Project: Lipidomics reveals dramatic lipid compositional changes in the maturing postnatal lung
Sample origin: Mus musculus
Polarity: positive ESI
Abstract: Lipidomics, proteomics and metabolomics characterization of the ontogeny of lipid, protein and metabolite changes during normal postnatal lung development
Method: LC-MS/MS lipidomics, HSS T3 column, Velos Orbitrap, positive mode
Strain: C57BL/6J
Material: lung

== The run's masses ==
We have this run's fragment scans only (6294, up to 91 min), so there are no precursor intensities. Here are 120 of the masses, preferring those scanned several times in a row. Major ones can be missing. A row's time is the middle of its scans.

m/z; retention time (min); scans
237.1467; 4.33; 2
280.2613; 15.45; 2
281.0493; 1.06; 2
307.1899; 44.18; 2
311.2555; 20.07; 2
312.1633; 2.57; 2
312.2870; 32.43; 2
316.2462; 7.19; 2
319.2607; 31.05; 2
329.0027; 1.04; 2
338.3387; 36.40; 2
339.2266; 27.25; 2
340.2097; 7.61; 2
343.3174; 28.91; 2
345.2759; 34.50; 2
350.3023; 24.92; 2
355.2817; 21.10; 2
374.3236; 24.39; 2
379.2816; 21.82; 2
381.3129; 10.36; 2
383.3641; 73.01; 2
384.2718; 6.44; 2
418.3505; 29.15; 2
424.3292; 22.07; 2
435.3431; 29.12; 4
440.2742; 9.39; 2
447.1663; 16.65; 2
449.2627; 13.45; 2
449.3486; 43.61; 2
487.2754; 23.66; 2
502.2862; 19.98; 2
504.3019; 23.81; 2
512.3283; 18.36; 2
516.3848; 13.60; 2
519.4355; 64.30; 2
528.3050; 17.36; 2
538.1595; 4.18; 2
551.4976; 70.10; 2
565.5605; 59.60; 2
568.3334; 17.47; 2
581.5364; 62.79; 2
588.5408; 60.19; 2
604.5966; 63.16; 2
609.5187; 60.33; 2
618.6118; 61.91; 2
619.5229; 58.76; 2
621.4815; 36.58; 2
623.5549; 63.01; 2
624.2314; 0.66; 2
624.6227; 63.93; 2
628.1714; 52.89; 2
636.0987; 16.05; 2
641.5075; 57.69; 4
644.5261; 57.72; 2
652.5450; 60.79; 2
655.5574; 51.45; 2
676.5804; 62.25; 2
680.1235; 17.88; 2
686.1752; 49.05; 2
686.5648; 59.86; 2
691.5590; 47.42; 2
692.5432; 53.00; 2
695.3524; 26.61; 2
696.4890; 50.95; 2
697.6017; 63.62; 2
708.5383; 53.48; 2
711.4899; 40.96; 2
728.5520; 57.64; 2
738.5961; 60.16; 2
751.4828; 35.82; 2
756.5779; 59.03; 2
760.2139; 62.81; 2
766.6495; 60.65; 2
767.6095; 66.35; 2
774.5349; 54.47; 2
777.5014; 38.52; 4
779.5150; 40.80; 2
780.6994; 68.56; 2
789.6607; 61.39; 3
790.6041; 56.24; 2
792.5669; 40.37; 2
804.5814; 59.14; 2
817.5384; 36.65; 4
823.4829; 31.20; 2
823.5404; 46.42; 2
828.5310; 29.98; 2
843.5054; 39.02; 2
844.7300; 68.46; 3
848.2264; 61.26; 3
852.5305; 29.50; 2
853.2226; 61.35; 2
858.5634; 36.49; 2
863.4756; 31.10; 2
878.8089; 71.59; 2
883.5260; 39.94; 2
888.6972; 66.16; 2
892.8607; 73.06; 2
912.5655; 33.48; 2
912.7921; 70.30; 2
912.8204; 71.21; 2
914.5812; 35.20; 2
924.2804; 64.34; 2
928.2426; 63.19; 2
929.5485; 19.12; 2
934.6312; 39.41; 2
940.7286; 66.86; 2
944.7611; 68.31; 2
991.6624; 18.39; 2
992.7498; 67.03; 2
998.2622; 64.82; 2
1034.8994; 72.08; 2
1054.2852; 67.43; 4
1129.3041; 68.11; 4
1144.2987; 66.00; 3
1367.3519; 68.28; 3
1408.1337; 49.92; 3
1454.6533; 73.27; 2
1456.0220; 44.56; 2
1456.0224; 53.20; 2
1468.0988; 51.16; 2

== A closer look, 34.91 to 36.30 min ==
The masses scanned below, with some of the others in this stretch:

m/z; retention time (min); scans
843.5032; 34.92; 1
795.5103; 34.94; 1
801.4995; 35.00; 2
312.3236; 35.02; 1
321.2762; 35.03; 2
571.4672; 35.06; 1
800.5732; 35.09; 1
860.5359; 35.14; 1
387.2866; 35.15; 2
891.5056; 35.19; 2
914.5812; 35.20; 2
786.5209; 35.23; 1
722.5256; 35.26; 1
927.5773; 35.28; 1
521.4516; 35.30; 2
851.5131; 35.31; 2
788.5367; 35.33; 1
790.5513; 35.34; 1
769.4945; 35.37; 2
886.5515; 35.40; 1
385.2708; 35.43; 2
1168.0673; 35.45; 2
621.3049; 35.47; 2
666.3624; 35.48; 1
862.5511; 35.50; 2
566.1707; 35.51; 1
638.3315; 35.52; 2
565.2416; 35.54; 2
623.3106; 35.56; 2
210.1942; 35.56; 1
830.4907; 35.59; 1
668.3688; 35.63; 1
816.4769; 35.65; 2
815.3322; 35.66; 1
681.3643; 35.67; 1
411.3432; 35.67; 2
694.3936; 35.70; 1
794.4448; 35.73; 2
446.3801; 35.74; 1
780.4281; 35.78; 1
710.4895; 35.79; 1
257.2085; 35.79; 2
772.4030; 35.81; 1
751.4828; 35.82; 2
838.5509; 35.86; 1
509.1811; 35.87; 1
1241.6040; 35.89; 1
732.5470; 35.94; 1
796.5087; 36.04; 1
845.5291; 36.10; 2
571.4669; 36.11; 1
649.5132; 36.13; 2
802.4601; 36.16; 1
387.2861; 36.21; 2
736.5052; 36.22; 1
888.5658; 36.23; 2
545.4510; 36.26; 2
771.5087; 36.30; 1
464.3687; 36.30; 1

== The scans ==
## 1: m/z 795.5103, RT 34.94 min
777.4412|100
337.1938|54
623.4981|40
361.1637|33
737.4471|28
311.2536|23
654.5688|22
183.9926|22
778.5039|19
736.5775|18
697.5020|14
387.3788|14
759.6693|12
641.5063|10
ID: Best ion formula, uncertain: C44H76O10P+. Much of the strong signal is not assigned to this ion.

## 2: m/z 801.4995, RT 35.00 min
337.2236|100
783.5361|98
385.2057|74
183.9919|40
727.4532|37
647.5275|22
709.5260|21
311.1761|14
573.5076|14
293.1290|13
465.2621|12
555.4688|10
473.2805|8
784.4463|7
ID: Best ion formula, uncertain: C46H74O9P+. This scan alone may not settle the call.

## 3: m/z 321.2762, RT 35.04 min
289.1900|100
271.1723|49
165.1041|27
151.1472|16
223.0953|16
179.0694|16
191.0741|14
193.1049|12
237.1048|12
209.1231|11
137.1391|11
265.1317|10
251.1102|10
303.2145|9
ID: Composition C21H37O2+; not identified further. This scan alone may not settle the call. Much of the strong signal is not assigned to this ion.

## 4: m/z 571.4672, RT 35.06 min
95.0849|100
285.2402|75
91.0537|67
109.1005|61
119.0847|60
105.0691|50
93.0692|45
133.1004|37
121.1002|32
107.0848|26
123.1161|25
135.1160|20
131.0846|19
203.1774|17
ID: Composition C37H63O4+; not identified further. (p = 0.98).
Peak assignments:
  91.0537: C7H7+
  93.0692: C7H9+
  95.0849: C7H11+
  105.0691: C8H9+
  107.0848: C8H11+
  109.1005: C8H13+
  119.0847: C9H11+
  121.1002: C9H13+
  123.1161: C9H15+
  131.0846: C10H11+
  133.1004: C10H13+
  135.1160: C10H15+
  203.1774: C15H23+
  285.2402: C17H33O3+

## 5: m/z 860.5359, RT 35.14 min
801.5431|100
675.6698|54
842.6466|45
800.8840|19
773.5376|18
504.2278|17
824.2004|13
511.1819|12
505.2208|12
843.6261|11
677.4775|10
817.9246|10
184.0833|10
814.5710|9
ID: Best ion formula, uncertain: C48H79NO10P+. Another ion of the same compound would help confirm this.

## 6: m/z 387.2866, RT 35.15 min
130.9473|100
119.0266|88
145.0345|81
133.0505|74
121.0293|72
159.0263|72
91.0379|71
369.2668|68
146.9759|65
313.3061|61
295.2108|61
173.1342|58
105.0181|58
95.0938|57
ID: Composition C25H39O3+; not identified further. This scan alone may not settle the call. Much of the strong signal is not assigned to this ion.

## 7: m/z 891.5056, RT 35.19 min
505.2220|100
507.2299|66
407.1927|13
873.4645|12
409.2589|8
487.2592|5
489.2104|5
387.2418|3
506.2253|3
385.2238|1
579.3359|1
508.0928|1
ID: Best ion formula, uncertain: C50H77NaO10P+. This scan alone may not settle the call.

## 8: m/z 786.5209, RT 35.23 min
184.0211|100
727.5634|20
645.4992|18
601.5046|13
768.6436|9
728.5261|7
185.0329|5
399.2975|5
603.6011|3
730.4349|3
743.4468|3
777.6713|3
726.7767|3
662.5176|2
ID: Best ion formula, uncertain: C42H77NO10P+.

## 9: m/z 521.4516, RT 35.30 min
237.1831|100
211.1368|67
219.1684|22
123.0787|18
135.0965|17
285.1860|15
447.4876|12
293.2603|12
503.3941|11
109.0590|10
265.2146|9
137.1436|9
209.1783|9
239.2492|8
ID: Best ion formula, uncertain: C33H61O4+.

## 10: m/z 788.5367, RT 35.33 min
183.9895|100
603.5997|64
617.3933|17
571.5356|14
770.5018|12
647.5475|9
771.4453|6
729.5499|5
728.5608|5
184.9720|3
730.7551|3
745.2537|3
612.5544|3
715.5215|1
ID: Best ion formula, uncertain: C42H79NO10P+. Much of the strong signal is not assigned to this ion.

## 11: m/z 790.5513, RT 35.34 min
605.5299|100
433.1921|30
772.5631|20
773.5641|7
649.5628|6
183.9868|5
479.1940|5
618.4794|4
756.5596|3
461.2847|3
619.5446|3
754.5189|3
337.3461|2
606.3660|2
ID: Best ion formula, uncertain: C42H81NO10P+. This scan alone may not settle the call. (p = 0.85).
Peak assignments:
  605.5299: C35H73O7+ (loss of C7H8NO3P)
  618.4794: C34H69NO6P+ (loss of C8H12O4)
  649.5628: C41H78O3P+ (loss of CH3NO7)

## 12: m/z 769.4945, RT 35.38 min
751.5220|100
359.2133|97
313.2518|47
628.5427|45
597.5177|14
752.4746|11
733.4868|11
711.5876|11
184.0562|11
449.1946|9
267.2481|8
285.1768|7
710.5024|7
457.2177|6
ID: Best ion formula, uncertain: C42H74O10P+. This scan alone may not settle the call.

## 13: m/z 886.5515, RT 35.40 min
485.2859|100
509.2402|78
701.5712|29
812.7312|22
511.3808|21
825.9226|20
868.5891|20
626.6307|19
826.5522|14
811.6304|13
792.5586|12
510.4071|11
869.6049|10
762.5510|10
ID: Best ion formula, uncertain: C50H81NO10P+.
Peak assignments:
  509.2402: C30H38O5P+
  510.4071: C37H52N+

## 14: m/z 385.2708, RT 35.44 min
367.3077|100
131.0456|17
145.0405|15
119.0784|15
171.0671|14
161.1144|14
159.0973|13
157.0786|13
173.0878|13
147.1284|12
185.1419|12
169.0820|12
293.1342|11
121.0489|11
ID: Composition C25H37O3+; not identified further. This scan alone may not settle the call. Much of the strong signal is not assigned to this ion.

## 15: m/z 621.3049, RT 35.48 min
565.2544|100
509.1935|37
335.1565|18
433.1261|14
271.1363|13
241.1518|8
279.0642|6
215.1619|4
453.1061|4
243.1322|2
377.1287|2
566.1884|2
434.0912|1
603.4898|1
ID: Composition C33H51O7P2+; not identified further. This scan alone may not settle the call. Much of the strong signal is not assigned to this ion.

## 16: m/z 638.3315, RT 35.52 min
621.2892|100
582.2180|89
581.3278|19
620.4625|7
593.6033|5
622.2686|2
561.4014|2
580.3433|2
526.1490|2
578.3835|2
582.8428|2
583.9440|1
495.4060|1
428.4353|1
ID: Best ion formula, uncertain: C33H54NO7P2+. Another ion of the same compound would help confirm this. Much of the strong signal is not assigned to this ion.

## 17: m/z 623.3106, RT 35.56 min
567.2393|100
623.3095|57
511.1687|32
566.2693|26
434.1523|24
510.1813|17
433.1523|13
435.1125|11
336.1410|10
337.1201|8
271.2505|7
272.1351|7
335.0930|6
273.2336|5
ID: Best ion formula, uncertain: C33H51O7P2+. What was isolated is the M+2 isotope of that ion.

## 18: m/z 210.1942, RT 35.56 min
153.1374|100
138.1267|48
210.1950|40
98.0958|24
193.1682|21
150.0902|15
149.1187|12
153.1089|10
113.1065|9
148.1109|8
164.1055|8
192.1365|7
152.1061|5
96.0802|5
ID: Likely formula C12H23N3 ([M+H]+, ion C12H24N3+). (p = 0.84).
Peak assignments:
  96.0802: C6H10N+ (loss of C6H14N2)
  98.0958: C6H12N+ (loss of C6H12N2)
  113.1065: C6H13N2+ (loss of C6H11N)
  138.1267: C9H16N+ (loss of C3H8N2)
  149.1187: C10H15N+•
  153.1374: C9H17N2+ (loss of C3H7N)
  193.1682: C12H21N2+ (loss of NH3)
  210.1950: C12H24N3+ (precursor)

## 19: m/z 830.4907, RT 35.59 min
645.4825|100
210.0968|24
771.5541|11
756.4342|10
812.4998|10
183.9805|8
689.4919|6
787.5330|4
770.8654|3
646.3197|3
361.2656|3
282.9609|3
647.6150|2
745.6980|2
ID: Lipid: PS 40:9 (C46H72NO10P, [M+H]+).
Peak assignments:
  210.0968: C7H16NO6+

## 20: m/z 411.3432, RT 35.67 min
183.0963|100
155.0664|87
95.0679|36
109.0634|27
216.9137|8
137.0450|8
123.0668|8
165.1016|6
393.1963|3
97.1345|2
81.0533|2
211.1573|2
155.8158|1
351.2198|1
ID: Composition C25H47O4+; not identified further. This scan alone may not settle the call. Much of the strong signal is not assigned to this ion.

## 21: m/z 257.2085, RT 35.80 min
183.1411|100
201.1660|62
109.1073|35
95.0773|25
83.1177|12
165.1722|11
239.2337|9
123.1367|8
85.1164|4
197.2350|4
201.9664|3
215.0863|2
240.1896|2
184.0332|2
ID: Composition C15H29O3+; not identified further. This scan alone may not settle the call. Much of the strong signal is not assigned to this ion.

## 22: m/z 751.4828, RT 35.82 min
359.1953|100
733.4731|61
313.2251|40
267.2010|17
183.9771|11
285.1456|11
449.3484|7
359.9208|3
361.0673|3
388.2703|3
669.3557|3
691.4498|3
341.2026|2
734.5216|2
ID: Best ion formula, uncertain: C44H67N2O8+. (p = 0.55).
Peak assignments:
  285.1456: C18H21O3+
  313.2251: C20H29N2O+
  359.1953: C20H27N2O4+
  449.3484: C30H45N2O+
  733.4731: C44H65N2O7+ (loss of H2O)

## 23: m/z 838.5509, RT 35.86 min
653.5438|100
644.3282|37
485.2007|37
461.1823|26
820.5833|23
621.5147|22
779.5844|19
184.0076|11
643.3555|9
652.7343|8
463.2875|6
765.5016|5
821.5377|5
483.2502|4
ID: Fragments are those of a phosphatidylserine. Mass fits PS 40:5, C46H80NO10P, as [M+H]+.
Peak assignments:
  643.3555: C33H56O10P+ (loss of C13H25N)
  765.5016: C43H74O9P+ (loss of C3H7NO)

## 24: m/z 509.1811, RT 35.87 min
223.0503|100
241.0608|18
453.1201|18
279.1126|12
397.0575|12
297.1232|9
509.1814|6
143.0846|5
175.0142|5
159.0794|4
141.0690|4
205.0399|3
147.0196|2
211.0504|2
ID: Likely metal adduct ion. (p = 0.66)

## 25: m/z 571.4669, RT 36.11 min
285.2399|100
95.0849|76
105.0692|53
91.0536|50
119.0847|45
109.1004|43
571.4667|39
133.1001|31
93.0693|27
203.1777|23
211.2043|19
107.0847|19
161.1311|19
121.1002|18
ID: Composition C37H63O4+; not identified further. (p = 0.98). Class: Glycerolipids.
Peak assignments:
  91.0536: C7H7+
  93.0693: C7H9+
  95.0849: C7H11+
  105.0692: C8H9+
  107.0847: C8H11+
  109.1004: C8H13+
  119.0847: C9H11+
  121.1002: C9H13+
  133.1001: C10H13+
  161.1311: C12H17+
  203.1777: C15H23+
  211.2043: C14H27O+
  285.2399: C17H33O3+
  571.4667: C37H63O4+ (precursor)

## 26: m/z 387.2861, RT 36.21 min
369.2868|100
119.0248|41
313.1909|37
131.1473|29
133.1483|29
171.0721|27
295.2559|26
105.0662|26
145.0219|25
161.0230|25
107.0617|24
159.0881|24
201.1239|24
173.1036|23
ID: Best ion formula, uncertain: C25H39O3+. Much of the strong signal is not assigned to this ion.

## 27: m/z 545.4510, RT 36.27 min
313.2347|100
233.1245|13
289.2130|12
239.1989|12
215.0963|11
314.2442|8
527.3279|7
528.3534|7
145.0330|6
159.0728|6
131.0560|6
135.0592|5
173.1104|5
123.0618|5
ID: Likely formula C35H62O5 ([M+H-H2O]+, ion C35H61O4+). This scan alone may not settle the call. (p = 0.72).
Peak assignments:
  239.1989: C15H27O2+
  313.2347: C18H33O4+

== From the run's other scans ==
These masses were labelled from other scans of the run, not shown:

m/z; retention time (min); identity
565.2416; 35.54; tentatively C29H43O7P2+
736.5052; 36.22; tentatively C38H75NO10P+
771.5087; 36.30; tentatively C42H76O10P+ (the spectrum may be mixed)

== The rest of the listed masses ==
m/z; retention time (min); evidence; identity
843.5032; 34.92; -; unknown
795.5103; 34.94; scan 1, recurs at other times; tentatively C44H76O10P+ (the spectrum may be mixed) (perhaps background, or a peak's tail)
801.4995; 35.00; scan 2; tentatively C46H74O9P+
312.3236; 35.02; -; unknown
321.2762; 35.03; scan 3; probably C21H37O2+ (the spectrum may be mixed)
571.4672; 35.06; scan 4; C37H63O4+
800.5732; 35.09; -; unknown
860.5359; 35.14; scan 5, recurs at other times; tentatively C48H79NO10P+ (perhaps background, or a peak's tail)
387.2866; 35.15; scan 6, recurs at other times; probably C25H39O3+ (the spectrum may be mixed) (perhaps background, or a peak's tail)
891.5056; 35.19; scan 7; tentatively C50H77NaO10P+
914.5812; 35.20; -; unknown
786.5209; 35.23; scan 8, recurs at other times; tentatively C42H77NO10P+ (perhaps background, or a peak's tail)
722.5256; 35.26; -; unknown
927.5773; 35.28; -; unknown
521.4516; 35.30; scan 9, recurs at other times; tentatively C33H61O4+ (perhaps background, or a peak's tail)
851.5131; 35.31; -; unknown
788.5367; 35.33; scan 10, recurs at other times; tentatively C42H79NO10P+ (the spectrum may be mixed) (perhaps background, or a peak's tail)
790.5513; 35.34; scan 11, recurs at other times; tentatively C42H81NO10P+ (perhaps background, or a peak's tail)
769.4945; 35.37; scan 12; tentatively C42H74O10P+
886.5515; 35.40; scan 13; tentatively C50H81NO10P+
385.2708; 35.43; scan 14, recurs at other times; probably C25H37O3+ (the spectrum may be mixed) (perhaps background, or a peak's tail)
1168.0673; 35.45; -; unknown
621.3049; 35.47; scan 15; probably C33H51O7P2+ (the spectrum may be mixed)
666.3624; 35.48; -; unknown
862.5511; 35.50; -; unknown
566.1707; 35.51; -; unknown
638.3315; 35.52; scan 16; tentatively C33H54NO7P2+ (the spectrum may be mixed)
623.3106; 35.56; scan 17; perhaps an isotope peak of C33H51O7P2+
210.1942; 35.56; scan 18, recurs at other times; probably C12H23N3 [M+H]+ (perhaps background, or a peak's tail)
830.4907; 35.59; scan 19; PS 40:9, C46H72NO10P [M+H]+
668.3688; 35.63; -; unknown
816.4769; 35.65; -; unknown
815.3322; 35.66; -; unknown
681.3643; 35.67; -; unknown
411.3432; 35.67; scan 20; probably C25H47O4+ (the spectrum may be mixed)
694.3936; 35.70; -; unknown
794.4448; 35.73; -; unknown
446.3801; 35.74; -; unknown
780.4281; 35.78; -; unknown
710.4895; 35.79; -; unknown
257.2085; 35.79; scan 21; probably C15H29O3+ (the spectrum may be mixed)
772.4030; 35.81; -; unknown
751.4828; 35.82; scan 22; tentatively C44H67N2O8+
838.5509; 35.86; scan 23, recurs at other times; PS 40:5, C46H80NO10P [M+H]+ (perhaps background, or a peak's tail)
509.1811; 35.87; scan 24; probably a metal adduct ion
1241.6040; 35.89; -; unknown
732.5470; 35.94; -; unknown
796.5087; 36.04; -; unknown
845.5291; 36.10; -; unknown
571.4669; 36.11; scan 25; C37H63O4+
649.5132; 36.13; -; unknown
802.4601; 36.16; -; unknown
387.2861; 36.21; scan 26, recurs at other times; tentatively C25H39O3+ (the spectrum may be mixed) (perhaps background, or a peak's tail)
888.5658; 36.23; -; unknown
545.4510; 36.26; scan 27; probably C35H62O5 [M+H-H2O]+
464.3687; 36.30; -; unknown